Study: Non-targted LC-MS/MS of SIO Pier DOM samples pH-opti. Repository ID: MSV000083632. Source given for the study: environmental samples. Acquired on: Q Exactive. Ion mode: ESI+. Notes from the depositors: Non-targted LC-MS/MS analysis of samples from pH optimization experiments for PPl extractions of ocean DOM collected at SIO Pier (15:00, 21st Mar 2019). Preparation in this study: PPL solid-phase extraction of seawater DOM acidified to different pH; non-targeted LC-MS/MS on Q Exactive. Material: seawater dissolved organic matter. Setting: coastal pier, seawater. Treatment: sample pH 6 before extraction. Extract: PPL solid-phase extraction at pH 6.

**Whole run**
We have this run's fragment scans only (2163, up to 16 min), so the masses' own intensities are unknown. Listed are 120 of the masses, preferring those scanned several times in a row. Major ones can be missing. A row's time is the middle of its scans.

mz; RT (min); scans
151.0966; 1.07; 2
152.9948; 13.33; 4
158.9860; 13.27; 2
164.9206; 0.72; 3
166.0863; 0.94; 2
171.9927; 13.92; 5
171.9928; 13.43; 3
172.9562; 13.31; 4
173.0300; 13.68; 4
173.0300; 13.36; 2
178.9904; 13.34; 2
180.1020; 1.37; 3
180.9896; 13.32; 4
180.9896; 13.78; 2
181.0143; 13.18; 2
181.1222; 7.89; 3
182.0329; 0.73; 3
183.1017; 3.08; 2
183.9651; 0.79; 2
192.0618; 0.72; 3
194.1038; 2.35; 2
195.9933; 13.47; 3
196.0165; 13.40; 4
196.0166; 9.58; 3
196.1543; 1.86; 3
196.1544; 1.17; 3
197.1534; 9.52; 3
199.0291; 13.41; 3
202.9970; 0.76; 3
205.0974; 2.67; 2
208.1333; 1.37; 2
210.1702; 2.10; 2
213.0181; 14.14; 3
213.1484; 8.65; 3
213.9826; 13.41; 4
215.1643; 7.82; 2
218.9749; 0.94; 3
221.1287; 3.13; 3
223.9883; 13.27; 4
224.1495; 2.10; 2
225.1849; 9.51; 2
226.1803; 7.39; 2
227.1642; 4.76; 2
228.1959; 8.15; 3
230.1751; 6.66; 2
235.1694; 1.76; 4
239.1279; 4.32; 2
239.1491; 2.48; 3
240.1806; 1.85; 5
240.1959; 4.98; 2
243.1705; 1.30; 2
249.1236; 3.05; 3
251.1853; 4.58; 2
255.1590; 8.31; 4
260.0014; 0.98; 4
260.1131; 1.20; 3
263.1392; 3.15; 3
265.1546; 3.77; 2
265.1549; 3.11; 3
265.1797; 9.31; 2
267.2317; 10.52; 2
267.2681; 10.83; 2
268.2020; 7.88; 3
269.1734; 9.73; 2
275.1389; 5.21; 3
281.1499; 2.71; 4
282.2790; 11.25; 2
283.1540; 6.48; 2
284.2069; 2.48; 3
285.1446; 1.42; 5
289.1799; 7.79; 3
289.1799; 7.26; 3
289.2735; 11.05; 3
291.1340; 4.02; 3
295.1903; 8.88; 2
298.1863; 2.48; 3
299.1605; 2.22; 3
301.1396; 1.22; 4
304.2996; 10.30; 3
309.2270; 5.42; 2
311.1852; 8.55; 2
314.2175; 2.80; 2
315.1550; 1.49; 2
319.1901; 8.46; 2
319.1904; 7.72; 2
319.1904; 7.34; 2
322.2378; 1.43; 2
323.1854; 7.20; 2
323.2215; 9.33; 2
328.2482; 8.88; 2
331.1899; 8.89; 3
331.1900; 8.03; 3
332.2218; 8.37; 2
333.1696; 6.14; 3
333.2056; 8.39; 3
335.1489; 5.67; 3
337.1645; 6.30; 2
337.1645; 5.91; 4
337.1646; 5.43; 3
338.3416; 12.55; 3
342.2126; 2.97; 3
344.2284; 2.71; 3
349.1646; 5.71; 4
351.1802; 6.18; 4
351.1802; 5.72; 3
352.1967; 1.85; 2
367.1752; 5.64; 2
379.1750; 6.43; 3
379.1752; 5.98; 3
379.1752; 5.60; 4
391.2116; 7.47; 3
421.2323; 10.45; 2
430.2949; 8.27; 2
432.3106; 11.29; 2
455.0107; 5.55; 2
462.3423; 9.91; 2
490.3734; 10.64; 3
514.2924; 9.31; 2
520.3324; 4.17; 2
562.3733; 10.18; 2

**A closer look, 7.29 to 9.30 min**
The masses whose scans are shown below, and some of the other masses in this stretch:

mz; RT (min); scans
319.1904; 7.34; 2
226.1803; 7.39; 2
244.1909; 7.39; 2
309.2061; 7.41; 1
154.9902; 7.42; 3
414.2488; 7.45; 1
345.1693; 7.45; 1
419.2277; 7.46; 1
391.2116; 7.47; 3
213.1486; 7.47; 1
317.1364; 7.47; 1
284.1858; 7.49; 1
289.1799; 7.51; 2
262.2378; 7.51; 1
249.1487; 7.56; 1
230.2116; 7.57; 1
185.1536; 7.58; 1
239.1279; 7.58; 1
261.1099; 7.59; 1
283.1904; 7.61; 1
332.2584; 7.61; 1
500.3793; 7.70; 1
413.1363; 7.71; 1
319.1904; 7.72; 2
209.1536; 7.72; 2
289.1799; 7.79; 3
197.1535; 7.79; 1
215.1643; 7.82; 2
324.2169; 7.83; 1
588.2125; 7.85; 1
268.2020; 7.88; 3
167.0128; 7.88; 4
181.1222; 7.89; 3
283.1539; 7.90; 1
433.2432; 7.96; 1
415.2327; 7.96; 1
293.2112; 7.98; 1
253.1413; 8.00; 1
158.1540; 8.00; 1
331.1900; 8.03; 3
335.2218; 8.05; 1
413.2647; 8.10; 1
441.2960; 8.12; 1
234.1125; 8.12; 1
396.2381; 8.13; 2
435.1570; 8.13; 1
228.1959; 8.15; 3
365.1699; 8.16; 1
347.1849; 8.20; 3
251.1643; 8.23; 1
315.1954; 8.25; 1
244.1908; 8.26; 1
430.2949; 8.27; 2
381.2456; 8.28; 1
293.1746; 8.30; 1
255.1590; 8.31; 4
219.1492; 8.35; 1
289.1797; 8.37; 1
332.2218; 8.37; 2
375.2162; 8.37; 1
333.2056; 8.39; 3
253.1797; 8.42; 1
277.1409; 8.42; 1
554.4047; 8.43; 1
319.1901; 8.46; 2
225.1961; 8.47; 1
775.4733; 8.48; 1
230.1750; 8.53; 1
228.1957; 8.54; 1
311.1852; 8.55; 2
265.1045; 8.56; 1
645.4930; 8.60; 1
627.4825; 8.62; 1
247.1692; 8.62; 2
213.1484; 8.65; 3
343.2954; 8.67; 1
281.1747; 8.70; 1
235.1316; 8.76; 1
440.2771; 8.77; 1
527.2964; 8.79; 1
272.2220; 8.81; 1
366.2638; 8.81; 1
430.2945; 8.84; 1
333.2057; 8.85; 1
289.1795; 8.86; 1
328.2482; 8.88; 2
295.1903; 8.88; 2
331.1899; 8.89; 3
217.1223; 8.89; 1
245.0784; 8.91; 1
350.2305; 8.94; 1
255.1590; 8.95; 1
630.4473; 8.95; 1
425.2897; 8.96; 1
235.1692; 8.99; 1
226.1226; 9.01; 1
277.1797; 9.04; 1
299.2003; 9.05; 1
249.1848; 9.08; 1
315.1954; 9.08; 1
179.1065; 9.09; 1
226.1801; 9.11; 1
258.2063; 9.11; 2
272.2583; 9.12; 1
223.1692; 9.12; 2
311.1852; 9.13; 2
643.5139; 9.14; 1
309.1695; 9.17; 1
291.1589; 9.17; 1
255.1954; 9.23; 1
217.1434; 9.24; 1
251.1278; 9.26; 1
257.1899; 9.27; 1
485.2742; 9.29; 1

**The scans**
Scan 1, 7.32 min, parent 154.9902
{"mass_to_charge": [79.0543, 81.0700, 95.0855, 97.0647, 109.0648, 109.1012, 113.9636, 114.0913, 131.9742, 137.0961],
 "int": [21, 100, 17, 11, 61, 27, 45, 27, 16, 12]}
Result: Likely iron adduct ion: FeC4H7N2O+. A better scan would help confirm this.

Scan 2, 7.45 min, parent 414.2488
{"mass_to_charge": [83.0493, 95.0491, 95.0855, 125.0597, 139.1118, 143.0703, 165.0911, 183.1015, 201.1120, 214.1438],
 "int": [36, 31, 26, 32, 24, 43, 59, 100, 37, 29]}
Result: C21H36NO7+; most likely C21H35NO7 as [M+H]+. No structure assigned.
Peaks: 83.0493 C5H7O+; 95.0491 C6H7O+; 95.0855 C7H11+; 125.0597 C7H9O2+; 139.1118 C9H15O+; 143.0703 C7H11O3+; 165.0911 C10H13O2+; 183.1015 C10H15O3+; 201.1120 C10H17O4+; 214.1438 C11H20NO3+

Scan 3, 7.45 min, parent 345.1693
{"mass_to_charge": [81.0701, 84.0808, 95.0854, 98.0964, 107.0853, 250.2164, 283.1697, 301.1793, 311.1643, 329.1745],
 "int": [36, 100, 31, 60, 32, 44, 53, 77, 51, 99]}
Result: Precursor loses CO2 to 301.1793. By mass alone: 107.0853 C8H11+, 98.0964 C6H12N+, 95.0854 C7H11+, 84.0808 C5H10N+, 81.0701 C6H9+. No formula scored well. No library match.

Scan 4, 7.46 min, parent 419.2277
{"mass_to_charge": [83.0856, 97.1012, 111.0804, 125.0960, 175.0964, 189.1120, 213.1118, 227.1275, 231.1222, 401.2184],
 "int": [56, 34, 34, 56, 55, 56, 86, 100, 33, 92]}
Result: Best ion formula, uncertain: C20H35O9+.
Peaks: 83.0856 C6H11+; 97.1012 C7H13+; 111.0804 C7H11O+; 125.0960 C8H13O+; 175.0964 C8H15O4+; 189.1120 C9H17O4+; 213.1118 C11H17O4+; 227.1275 C12H19O4+; 231.1222 C11H19O5+

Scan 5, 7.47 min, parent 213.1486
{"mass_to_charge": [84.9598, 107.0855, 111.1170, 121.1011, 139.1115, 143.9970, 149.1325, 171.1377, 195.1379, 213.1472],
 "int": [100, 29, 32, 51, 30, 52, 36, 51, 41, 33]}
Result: C12H21O3+; most likely C12H20O3 as [M+H]+. No structure assigned.
Peaks: 107.0855 C8H11+; 111.1170 C8H15+; 121.1011 C9H13+ (loss of C3H8O3); 139.1115 C9H15O+ (loss of C3H6O2); 149.1325 C11H17+ (loss of CH2O2 + H2O); 171.1377 C10H19O2+ (loss of C2H2O); 195.1379 C12H19O2+ (loss of H2O); 213.1472 C12H21O3+ (precursor)

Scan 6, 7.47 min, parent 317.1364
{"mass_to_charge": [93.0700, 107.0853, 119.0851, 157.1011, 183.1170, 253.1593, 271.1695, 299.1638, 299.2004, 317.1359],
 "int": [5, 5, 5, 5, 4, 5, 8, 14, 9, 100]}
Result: C16H22NaO5+; most likely C16H22O5 as [M+Na]+. No structure assigned.
Peaks: 93.0700 C7H9+; 107.0853 C8H11+; 119.0851 C9H11+; 157.1011 C12H13+; 183.1170 C14H15+; 317.1359 C16H22NaO5+ (precursor)

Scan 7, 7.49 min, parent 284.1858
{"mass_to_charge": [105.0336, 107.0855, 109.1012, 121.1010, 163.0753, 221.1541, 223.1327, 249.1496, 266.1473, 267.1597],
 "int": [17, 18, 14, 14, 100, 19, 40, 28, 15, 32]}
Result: Best ion formula, uncertain: C15H26NO4+.
Peaks: 105.0336 C7H5O+; 107.0855 C8H11+; 109.1012 C8H13+; 121.1010 C9H13+; 221.1541 C14H21O2+ (loss of CH5NO2); 223.1327 C13H19O3+ (loss of C2H7NO); 267.1597 C15H23O4+ (loss of NH3)

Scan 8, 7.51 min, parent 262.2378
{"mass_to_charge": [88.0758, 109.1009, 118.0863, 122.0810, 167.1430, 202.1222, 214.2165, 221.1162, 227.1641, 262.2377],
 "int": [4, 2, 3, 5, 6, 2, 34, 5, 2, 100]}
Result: Best ion formula, uncertain: C14H32NO3+. This ion alone may not settle the call.
Peaks: 88.0758 C4H10NO+; 109.1009 C8H13+; 118.0863 C5H12NO2+; 122.0810 C4H12NO3+; 167.1430 C11H19O+; 214.2165 C13H28NO+ (loss of CH4O2); 262.2377 C14H32NO3+ (precursor)

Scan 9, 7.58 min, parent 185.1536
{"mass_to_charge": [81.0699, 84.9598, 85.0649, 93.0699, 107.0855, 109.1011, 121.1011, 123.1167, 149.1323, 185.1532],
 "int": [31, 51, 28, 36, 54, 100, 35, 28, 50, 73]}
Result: C11H21O2+; most likely C11H20O2 as [M+H]+. No structure assigned.
Peaks: 81.0699 C6H9+; 85.0649 C5H9O+; 93.0699 C7H9+; 107.0855 C8H11+; 109.1011 C8H13+ (loss of C3H8O2); 121.1011 C9H13+; 123.1167 C9H15+ (loss of C2H6O2); 149.1323 C11H17+ (loss of 2 H2O); 185.1532 C11H21O2+ (precursor)

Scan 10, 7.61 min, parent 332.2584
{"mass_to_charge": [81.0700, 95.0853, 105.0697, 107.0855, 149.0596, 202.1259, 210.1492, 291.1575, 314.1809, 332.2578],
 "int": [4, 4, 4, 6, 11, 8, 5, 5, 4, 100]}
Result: Best ion formula, uncertain: C21H34NO2+.
Peaks: 81.0700 C6H9+; 95.0853 C7H11+; 105.0697 C8H9+; 107.0855 C8H11+; 149.0596 C9H9O2+; 210.1492 C12H20NO2+; 332.2578 C21H34NO2+ (precursor)

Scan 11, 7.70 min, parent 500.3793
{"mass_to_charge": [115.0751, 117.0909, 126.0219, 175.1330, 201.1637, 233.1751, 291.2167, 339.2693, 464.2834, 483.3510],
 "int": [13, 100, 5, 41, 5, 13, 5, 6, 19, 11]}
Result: Likely PPG (8), CC(O)COC(C)COC(C)COC(C)COC(C)COC(C)COC(C)COC(C)CO or a close isomer (C24H50O9, [M+NH4]+). Class: Organooxygen compounds.
Candidates for C24H50O9 [M+NH4]+, with the chance of each: 20% PPG (8), CC(O)COC(C)COC(C)COC(C)COC(C)COC(C)COC(C)COC(C)CO; 80% something else
Peaks: 115.0751 C6H11O2+; 117.0909 C6H13O2+; 175.1330 C9H19O3+; 201.1637 C15H21+; 233.1751 C12H25O4+; 483.3510 C24H51O9+ (loss of NH3)

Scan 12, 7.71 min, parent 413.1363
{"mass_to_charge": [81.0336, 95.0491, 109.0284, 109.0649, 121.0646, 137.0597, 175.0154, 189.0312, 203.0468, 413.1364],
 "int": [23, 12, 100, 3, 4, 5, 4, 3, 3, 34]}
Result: Candidate ion formulas, none certain: C19H26O8P+ 0.76; C20H26ClO7+ 0.16. The first would be C19H25O8P as [M+H]+. Under C19H26O8P+: assigned product ions: 137.0597 C8H9O2+, 121.0646 C8H9O+, 109.0284 C6H5O2+, 95.0491 C6H7O+, 81.0336 C5H5O+. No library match.

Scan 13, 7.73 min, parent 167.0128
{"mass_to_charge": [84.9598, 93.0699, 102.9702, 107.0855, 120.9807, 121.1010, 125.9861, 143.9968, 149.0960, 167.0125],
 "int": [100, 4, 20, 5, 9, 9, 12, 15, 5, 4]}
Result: Reads as inorganic or metal-containing ion.

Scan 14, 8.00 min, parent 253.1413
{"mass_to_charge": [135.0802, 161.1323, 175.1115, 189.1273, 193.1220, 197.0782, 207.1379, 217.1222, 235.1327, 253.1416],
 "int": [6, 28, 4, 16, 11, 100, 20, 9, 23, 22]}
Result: Best ion formula, uncertain: C12H22NaO4+. This spectrum alone may not be enough to confirm it.
Peaks: 135.0802 C9H11O+; 161.1323 C12H17+; 193.1220 C12H17O2+; 197.0782 C8H14NaO4+ (loss of C4H8); 253.1416 C12H22NaO4+ (precursor)

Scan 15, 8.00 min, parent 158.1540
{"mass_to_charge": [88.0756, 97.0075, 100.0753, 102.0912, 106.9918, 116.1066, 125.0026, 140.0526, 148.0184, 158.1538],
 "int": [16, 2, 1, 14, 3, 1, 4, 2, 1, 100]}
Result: Best ion formula, uncertain: C9H20NO+. This spectrum alone may not be enough to confirm it.
Candidates for C9H19NO [M+H]+, with the chance of each: 25% Nonanamide, CCCCCCCCC(N)=O; 75% something else
Peaks: 88.0756 C4H10NO+ (loss of C5H10); 100.0753 C5H10NO+ (loss of C4H10); 102.0912 C5H12NO+ (loss of C4H8); 116.1066 C6H14NO+ (loss of C3H6); 158.1538 C9H20NO+ (precursor)

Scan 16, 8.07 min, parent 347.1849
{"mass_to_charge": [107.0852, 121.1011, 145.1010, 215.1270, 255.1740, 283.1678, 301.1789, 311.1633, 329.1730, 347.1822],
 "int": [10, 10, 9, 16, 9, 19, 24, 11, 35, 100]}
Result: Precursor loses H2O to 329.1730, 2 H2O to 311.1633, CH2O2 to 301.1789, CH2O2 + H2O to 283.1678. By mass alone: 145.1010 C11H13+, 121.1011 C9H13+, 107.0852 C8H11+. No formula scored well. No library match.

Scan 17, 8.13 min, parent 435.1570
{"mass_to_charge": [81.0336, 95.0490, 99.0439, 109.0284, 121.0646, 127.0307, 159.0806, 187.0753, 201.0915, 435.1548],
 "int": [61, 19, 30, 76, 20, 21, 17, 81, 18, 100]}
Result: By mass alone: 121.0646 C8H9O+, 109.0284 C6H5O2+, 99.0439 C5H7O2+, 95.0490 C6H7O+, 81.0336 C5H5O+. No formula scored well. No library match.

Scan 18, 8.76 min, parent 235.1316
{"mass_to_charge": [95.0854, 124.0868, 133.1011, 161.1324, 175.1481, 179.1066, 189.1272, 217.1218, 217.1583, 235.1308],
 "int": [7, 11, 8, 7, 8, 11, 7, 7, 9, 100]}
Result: Precursor loses H2O to 217.1218, CH2O2 to 189.1272. By mass alone: 161.1324 C12H17+, 133.1011 C10H13+, 124.0868 C6H10N3+, 95.0854 C7H11+. No formula scored well. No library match.

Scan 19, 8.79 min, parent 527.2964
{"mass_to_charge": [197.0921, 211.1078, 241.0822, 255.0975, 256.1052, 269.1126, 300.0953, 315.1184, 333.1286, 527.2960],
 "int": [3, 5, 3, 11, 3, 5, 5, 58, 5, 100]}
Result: Candidate ion formulas, none certain: C26H43N2O9+ 0.54. Under C26H43N2O9+: fragments: 333.1286 C13H21N2O8+, 315.1184 C13H19N2O7+, 269.1126 C12H17N2O5+, 255.0975 C11H15N2O5+, 241.0822 C10H13N2O5+, 211.1078 C10H15N2O3+, 197.0921 C9H13N2O3+. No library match.

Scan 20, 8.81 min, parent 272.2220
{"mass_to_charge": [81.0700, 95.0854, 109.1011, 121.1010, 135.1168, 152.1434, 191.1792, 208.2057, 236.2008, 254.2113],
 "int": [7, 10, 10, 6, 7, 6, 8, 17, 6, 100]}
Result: C15H30NO3+; most likely C15H29NO3 as [M+H]+. No structure assigned.
Candidates for C15H29NO3 [M+H]+, with the chance of each: 16% 15-amino-15-oxopentadecanoic acid, NC(=O)CCCCCCCCCCCCCC(=O)O (in silico); 84% something else
Peaks: 81.0700 C6H9+; 95.0854 C7H11+; 109.1011 C8H13+; 121.1010 C9H13+; 135.1168 C10H15+; 152.1434 C10H18N+; 191.1792 C14H23+; 208.2057 C14H26N+ (loss of CH2O2 + H2O); 236.2008 C15H26NO+ (loss of 2 H2O); 254.2113 C15H28NO2+ (loss of H2O)

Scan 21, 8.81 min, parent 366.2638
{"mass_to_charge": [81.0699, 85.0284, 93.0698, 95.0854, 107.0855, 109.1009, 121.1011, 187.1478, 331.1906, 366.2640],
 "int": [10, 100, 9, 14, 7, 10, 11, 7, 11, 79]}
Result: Level 3: CAR 14:3 | C21H35NO4 | [M+H]+.
Peaks: 81.0699 C6H9+; 85.0284 C4H5O2+; 93.0698 C7H9+; 95.0854 C7H11+; 107.0855 C8H11+; 109.1009 C8H13+; 121.1011 C9H13+; 187.1478 C14H19+; 366.2640 C21H36NO4+ (precursor)

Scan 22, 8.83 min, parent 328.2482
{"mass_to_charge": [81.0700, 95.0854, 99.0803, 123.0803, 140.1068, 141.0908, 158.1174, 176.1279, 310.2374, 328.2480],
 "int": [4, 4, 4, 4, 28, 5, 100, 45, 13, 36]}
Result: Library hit: CC(C)CC1NC(=O)CCCCCCCC(C)OC(=O)CC1O; C18H33NO4; [M+H]+.
Peaks: 123.0803 C8H11O+; 140.1068 C8H14NO+; 158.1174 C8H16NO2+; 176.1279 C8H18NO3+; 310.2374 C18H32NO3+ (loss of H2O); 328.2480 C18H34NO4+ (precursor)

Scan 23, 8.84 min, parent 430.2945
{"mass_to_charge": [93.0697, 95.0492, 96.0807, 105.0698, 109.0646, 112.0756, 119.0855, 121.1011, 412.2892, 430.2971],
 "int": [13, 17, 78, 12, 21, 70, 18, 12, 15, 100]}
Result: The ion is C26H40NO4+.
Peaks: 93.0697 C7H9+; 95.0492 C6H7O+; 96.0807 C6H10N+; 105.0698 C8H9+; 109.0646 C7H9O+; 112.0756 C6H10NO+; 119.0855 C9H11+; 121.1011 C9H13+; 430.2971 C26H40NO4+ (precursor)

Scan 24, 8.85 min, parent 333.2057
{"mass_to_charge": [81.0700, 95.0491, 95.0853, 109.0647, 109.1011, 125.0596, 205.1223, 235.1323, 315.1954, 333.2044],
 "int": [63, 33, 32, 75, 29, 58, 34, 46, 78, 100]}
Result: The ion is C20H29O4+.
Peaks: 81.0700 C6H9+; 95.0491 C6H7O+; 95.0853 C7H11+; 109.0647 C7H9O+; 109.1011 C8H13+; 125.0596 C7H9O2+; 205.1223 C13H17O2+; 235.1323 C14H19O3+ (loss of C6H10O); 315.1954 C20H27O3+ (loss of H2O); 333.2044 C20H29O4+ (precursor)

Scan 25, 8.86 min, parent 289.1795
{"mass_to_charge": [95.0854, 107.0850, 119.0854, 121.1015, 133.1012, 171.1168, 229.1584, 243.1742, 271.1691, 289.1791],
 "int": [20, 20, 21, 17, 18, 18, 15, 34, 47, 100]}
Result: The ion is C18H25O3+.
Peaks: 95.0854 C7H11+; 107.0850 C8H11+; 119.0854 C9H11+; 121.1015 C9H13+; 133.1012 C10H13+; 171.1168 C13H15+; 229.1584 C16H21O+ (loss of C2H4O2); 243.1742 C17H23O+ (loss of CH2O2); 271.1691 C18H23O2+ (loss of H2O); 289.1791 C18H25O3+ (precursor)

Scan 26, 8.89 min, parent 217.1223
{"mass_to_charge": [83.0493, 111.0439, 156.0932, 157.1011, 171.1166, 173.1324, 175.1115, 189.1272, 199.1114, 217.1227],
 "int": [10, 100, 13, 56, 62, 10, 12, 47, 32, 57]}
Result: The ion is C14H17O2+.
Peaks: 83.0493 C5H7O+; 111.0439 C6H7O2+; 156.0932 C12H12+•; 157.1011 C12H13+ (loss of C2H4O2); 171.1166 C13H15+ (loss of CH2O2); 173.1324 C13H17+ (loss of CO2); 175.1115 C12H15O+ (loss of C2H2O); 189.1272 C13H17O+ (loss of CO); 199.1114 C14H15O+ (loss of H2O); 217.1227 C14H17O2+ (precursor)

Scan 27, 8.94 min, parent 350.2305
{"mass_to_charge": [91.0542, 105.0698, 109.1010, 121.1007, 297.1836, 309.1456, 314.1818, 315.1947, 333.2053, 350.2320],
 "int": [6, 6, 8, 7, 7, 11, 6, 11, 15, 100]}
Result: Elutes with scan 22, and the two masses fit one molecule, C18H33NO4, as [M+H]+ there and [M+Na]+ here. From this scan alone: By mass alone: 121.1007 C9H13+, 109.1010 C8H13+, 105.0698 C8H9+, 91.0542 C7H7+. No formula scored well. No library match.

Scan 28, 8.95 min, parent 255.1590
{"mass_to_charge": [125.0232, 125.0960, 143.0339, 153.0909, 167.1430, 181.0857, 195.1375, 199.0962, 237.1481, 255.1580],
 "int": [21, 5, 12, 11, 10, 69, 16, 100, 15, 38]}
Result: The ion is C14H23O4+.
Peaks: 125.0232 C6H5O3+; 125.0960 C8H13O+; 143.0339 C6H7O4+; 153.0909 C9H13O2+; 167.1430 C11H19O+ (loss of C3H4O3); 181.0857 C10H13O3+ (loss of C4H10O); 195.1375 C12H19O2+ (loss of C2H4O2); 199.0962 C10H15O4+ (loss of C4H8); 237.1481 C14H21O3+ (loss of H2O); 255.1580 C14H23O4+ (precursor)

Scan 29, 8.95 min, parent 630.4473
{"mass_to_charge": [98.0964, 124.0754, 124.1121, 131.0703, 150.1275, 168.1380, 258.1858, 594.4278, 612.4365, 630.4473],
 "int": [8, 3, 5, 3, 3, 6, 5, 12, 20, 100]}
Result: C36H60N3O6+; most likely C36H59N3O6 as [M+H]+. No structure assigned.
Peaks: 98.0964 C6H12N+; 124.0754 C7H10NO+; 124.1121 C8H14N+; 131.0703 C6H11O3+; 150.1275 C10H16N+; 168.1380 C10H18NO+; 258.1858 C17H24NO+; 594.4278 C36H56N3O4+ (loss of 2 H2O); 612.4365 C36H58N3O5+ (loss of H2O); 630.4473 C36H60N3O6+ (precursor)

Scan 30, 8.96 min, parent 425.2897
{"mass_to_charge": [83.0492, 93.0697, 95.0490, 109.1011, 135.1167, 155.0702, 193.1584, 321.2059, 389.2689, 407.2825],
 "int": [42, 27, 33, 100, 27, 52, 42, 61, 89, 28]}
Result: The ion is C24H41O6+.
Peaks: 83.0492 C5H7O+; 93.0697 C7H9+; 95.0490 C6H7O+; 109.1011 C8H13+; 135.1167 C10H15+; 155.0702 C8H11O3+; 193.1584 C13H21O+; 321.2059 C19H29O4+; 389.2689 C24H37O4+ (loss of 2 H2O)

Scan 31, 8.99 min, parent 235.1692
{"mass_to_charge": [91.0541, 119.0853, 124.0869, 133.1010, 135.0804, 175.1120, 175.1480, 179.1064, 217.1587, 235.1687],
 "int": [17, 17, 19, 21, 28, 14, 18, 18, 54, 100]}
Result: The ion is C15H23O2+.
Peaks: 91.0541 C7H7+; 119.0853 C9H11+; 133.1010 C10H13+; 135.0804 C9H11O+; 175.1120 C12H15O+ (loss of C3H8O); 175.1480 C13H19+ (loss of C2H4O2); 179.1064 C11H15O2+ (loss of C4H8); 217.1587 C15H21O+ (loss of H2O); 235.1687 C15H23O2+ (precursor)

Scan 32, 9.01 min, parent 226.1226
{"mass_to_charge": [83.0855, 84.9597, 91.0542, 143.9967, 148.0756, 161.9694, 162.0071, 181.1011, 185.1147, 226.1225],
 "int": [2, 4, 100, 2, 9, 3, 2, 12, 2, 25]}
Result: The ion is C15H16NO+.
Peaks: 91.0542 C7H7+; 148.0756 C9H10NO+ (loss of C6H6); 181.1011 C14H13+ (loss of CH3NO); 226.1225 C15H16NO+ (precursor)

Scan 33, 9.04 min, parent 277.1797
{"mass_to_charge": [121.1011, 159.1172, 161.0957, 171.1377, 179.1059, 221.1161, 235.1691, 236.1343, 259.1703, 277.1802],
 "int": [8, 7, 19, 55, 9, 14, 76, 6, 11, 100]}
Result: The ion is C17H25O3+.
Peaks: 121.1011 C9H13+; 159.1172 C12H15+; 161.0957 C11H13O+; 171.1377 C10H19O2+; 179.1059 C11H15O2+ (loss of C6H10O); 221.1161 C13H17O3+ (loss of C4H8); 235.1691 C15H23O2+ (loss of C2H2O); 277.1802 C17H25O3+ (precursor)

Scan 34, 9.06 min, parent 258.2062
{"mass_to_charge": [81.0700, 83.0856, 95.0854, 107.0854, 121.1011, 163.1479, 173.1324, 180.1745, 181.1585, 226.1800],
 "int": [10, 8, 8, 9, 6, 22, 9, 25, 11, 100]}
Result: The ion is C14H28NO3+. Class: Fatty Acyls.
Peaks: 81.0700 C6H9+; 83.0856 C6H11+; 95.0854 C7H11+; 107.0854 C8H11+; 121.1011 C9H13+; 163.1479 C12H19+; 173.1324 C13H17+; 180.1745 C12H22N+ (loss of C2H6O3); 181.1585 C12H21O+ (loss of C2H7NO2); 226.1800 C13H24NO2+ (loss of CH4O)

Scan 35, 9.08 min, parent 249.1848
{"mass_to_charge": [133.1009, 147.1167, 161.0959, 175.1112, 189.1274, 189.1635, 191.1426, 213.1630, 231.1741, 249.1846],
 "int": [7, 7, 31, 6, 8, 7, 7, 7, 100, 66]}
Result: C16H25O2+; most likely C16H24O2 as [M+H]+. No structure assigned.
Peaks: 133.1009 C10H13+; 147.1167 C11H15+; 161.0959 C11H13O+ (loss of C5H12O); 175.1112 C12H15O+ (loss of C4H10O); 189.1274 C13H17O+ (loss of C3H8O); 189.1635 C14H21+ (loss of C2H4O2); 191.1426 C13H19O+ (loss of C3H6O); 213.1630 C16H21+ (loss of 2 H2O); 231.1741 C16H23O+ (loss of H2O); 249.1846 C16H25O2+ (precursor)

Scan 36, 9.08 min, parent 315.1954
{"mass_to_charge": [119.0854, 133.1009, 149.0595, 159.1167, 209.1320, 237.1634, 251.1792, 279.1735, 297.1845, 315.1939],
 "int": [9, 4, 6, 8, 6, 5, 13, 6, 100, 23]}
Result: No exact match. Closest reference: Dehydrocholic acid, CC(CCC(=O)O)C1CCC2C3C(=O)CC4CC(=O)CCC4(C)C3CC(=O)C12C ([M+H-H2O]+ 385.2373), shifted by -70.0419 (-C4H6O). (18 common, 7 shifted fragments) That gives C20H27O3+. The link is tentative.
Peaks: 119.0854 C9H11+; 159.1167 C12H15+; 209.1320 C16H17+; 237.1634 C18H21+ (loss of C2H6O3); 251.1792 C19H23+ (loss of CH2O2 + H2O); 279.1735 C20H23O+ (loss of 2 H2O); 297.1845 C20H25O2+ (loss of H2O); 315.1939 C20H27O3+ (precursor)

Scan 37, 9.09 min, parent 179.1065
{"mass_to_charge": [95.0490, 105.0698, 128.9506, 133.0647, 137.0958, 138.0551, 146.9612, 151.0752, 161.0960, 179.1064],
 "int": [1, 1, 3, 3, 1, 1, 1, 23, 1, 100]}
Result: The ion is C11H15O2+.
Peaks: 95.0490 C6H7O+ (loss of C5H8O); 105.0698 C8H9+ (loss of C3H6O2); 133.0647 C9H9O+ (loss of C2H6O); 137.0958 C9H13O+ (loss of C2H2O); 151.0752 C9H11O2+ (loss of C2H4); 161.0960 C11H13O+ (loss of H2O); 179.1064 C11H15O2+ (precursor)

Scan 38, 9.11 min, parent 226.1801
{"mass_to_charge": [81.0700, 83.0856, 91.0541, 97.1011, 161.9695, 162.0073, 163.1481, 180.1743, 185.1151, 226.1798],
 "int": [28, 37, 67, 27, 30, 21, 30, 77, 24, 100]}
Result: The ion is C13H24NO2+.
Peaks: 81.0700 C6H9+; 83.0856 C6H11+; 91.0541 C7H7+; 97.1011 C7H13+; 163.1481 C12H19+ (loss of CH5NO2); 180.1743 C12H22N+ (loss of CH2O2); 226.1798 C13H24NO2+ (precursor)

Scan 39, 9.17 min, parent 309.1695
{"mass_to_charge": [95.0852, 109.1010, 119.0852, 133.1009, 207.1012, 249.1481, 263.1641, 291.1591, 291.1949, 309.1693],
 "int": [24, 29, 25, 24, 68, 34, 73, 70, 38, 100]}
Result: The ion is C17H25O5+.
Peaks: 95.0852 C7H11+; 109.1010 C8H13+; 119.0852 C9H11+; 133.1009 C10H13+; 207.1012 C12H15O3+; 249.1481 C15H21O3+ (loss of C2H4O2); 263.1641 C16H23O3+ (loss of CH2O2); 291.1591 C17H23O4+ (loss of H2O); 309.1693 C17H25O5+ (precursor)

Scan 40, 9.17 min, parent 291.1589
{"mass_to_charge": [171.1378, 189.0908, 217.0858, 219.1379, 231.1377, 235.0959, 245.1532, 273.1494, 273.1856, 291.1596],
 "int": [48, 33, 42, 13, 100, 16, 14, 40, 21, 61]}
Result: The ion is C17H23O4+.
Peaks: 171.1378 C10H19O2+; 189.0908 C12H13O2+; 217.0858 C13H13O3+ (loss of C4H10O); 219.1379 C14H19O2+ (loss of C3H4O2); 231.1377 C15H19O2+ (loss of C2H4O2); 235.0959 C13H15O4+ (loss of C4H8); 245.1532 C16H21O2+ (loss of CH2O2); 291.1596 C17H23O4+ (precursor)

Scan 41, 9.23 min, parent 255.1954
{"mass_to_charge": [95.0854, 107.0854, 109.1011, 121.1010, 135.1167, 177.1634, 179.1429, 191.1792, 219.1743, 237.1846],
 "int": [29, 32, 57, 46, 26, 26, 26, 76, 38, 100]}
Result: The ion is C15H27O3+.
Peaks: 95.0854 C7H11+; 107.0854 C8H11+; 109.1011 C8H13+; 121.1010 C9H13+; 135.1167 C10H15+; 177.1634 C13H21+ (loss of C2H6O3); 179.1429 C12H19O+ (loss of C3H8O2); 191.1792 C14H23+ (loss of CH2O2 + H2O); 219.1743 C15H23O+ (loss of 2 H2O); 237.1846 C15H25O2+ (loss of H2O)

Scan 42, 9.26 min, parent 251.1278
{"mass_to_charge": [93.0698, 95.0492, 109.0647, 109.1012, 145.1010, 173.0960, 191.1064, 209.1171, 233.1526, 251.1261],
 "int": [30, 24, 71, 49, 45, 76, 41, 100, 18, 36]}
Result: The ion is C14H19O4+.
Peaks: 93.0698 C7H9+; 95.0492 C6H7O+; 109.0647 C7H9O+; 109.1012 C8H13+; 145.1010 C11H13+; 173.0960 C12H13O+ (loss of C2H6O3); 191.1064 C12H15O2+ (loss of C2H4O2); 209.1171 C12H17O3+ (loss of C2H2O); 251.1261 C14H19O4+ (precursor)

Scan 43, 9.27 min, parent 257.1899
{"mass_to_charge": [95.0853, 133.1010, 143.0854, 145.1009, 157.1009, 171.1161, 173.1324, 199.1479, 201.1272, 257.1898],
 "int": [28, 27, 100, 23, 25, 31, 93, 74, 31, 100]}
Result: The ion is C18H25O+.
Peaks: 95.0853 C7H11+; 133.1010 C10H13+; 143.0854 C11H11+; 145.1009 C11H13+; 157.1009 C12H13+; 171.1161 C13H15+ (loss of C5H10O); 173.1324 C13H17+ (loss of C5H8O); 199.1479 C15H19+ (loss of C3H6O); 201.1272 C14H17O+ (loss of C4H8); 257.1898 C18H25O+ (precursor)

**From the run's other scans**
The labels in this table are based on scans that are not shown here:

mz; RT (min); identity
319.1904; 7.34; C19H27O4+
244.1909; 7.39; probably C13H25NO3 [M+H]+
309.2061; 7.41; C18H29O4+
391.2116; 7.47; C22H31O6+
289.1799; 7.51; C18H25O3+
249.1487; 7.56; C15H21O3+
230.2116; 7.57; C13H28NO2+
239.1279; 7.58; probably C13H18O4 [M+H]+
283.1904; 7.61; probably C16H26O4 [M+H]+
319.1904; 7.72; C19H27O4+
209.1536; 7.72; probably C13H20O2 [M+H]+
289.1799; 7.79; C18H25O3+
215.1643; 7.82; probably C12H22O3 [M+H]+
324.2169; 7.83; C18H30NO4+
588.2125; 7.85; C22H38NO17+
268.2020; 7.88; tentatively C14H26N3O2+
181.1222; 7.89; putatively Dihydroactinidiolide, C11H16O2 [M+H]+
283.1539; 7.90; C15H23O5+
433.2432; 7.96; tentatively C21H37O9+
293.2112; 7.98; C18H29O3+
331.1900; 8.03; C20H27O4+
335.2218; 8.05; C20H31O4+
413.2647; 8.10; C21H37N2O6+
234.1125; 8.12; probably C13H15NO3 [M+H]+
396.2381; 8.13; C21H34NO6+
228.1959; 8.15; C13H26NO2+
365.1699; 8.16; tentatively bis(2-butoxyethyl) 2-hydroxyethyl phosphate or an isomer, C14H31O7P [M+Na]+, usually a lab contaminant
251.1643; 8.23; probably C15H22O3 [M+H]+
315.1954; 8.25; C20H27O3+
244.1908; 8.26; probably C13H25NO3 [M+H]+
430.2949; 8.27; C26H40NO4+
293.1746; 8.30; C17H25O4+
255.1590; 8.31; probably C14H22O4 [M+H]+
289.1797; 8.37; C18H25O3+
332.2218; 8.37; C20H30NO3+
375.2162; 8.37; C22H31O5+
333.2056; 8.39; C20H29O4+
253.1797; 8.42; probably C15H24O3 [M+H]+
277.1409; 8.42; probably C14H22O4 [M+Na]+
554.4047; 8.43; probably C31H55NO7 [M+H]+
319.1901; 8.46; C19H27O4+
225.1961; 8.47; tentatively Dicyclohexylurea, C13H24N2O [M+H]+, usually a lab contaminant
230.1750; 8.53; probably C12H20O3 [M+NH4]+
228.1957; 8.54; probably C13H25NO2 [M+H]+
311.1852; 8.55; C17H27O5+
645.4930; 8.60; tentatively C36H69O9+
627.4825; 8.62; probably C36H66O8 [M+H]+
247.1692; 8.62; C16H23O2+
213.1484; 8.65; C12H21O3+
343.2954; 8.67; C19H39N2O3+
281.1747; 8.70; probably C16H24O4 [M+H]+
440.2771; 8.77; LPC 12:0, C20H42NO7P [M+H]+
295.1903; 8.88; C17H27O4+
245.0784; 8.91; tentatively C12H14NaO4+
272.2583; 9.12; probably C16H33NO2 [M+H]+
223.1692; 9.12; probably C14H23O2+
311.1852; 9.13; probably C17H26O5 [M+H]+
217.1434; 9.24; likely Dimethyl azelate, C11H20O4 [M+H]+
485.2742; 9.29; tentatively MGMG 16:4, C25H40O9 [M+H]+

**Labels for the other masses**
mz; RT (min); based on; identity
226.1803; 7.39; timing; probably [M+H-H2O]+ of the molecule that gives 244.1909 (C13H25NO3)
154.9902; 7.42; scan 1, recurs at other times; probably an iron adduct ion (perhaps background, or a peak's tail)
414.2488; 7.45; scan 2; probably C21H35NO7 [M+H]+
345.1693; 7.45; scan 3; not assigned
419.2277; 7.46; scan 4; tentatively C20H35O9+
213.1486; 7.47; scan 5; probably C12H20O3 [M+H]+
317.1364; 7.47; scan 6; probably C16H22O5 [M+Na]+
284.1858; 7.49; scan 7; tentatively C15H26NO4+
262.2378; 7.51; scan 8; tentatively C14H32NO3+
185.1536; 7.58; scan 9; probably C11H20O2 [M+H]+
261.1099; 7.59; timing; probably [M+Na]+ of the molecule that gives 239.1279 (C13H18O4)
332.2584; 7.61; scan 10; tentatively C21H34NO2+
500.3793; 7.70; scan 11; likely PPG (8) or an isomer, C24H50O9 [M+NH4]+, usually a lab contaminant
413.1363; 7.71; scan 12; not assigned
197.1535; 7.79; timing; probably [M+H-H2O]+ of the molecule that gives 215.1643 (C12H22O3)
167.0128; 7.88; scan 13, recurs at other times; probably an inorganic or metal-containing ion (perhaps background, or a peak's tail)
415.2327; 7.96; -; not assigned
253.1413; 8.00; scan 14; tentatively C12H22NaO4+
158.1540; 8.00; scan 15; tentatively C9H20NO+
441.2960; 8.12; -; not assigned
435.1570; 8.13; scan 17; not assigned
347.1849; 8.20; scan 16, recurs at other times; not assigned (perhaps background, or a peak's tail)
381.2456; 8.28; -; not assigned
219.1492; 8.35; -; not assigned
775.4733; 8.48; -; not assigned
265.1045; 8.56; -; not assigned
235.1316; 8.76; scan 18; not assigned
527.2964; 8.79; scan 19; not assigned
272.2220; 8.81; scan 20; probably C15H29NO3 [M+H]+
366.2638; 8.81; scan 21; CAR 14:3, C21H35NO4 [M+H]+
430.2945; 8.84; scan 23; C26H40NO4+
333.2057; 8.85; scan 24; C20H29O4+
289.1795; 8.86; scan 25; C18H25O3+
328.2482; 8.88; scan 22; putatively CC(C)CC1NC(=O)CCCCCCCC(C)OC(=O)CC1O, C18H33NO4 [M+H]+
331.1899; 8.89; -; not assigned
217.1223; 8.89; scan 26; C14H17O2+
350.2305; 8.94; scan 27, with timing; probably [M+Na]+ of the molecule that gives 328.2482 (putatively CC(C)CC1NC(=O)CCCCCCCC(C)OC(=O)CC1O)
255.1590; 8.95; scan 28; C14H23O4+
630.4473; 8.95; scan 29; probably C36H59N3O6 [M+H]+
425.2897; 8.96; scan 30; C24H41O6+
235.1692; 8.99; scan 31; C15H23O2+
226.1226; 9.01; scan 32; C15H16NO+
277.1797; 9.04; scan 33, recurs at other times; C17H25O3+ (perhaps background, or a peak's tail)
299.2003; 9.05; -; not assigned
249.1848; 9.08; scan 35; probably C16H24O2 [M+H]+
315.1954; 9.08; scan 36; C20H27O3+
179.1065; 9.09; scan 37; C11H15O2+
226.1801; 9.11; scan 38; C13H24NO2+
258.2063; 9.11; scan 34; C14H28NO3+
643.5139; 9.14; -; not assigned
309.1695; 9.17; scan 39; C17H25O5+
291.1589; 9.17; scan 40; C17H23O4+
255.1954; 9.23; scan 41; C15H27O3+
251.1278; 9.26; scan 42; C14H19O4+
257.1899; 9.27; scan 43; C18H25O+

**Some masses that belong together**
- At 7.39 min, 2 masses probably come from one molecule, C13H25NO3: 244.1909 [M+H]+ and 226.1803 [M+H-H2O]+.
- At 7.58 min, 2 masses probably come from one molecule, C13H18O4: 239.1279 [M+H]+ and 261.1099 [M+Na]+.
- At 7.82 min, 2 masses probably come from one molecule, C12H22O3: 215.1643 [M+H]+ and 197.1535 [M+H-H2O]+.
- At 8.88 min, 2 masses probably come from one molecule, putatively CC(C)CC1NC(=O)CCCCCCCC(C)OC(=O)CC1O (C18H33NO4): 328.2482 [M+H]+ and 350.2305 [M+Na]+.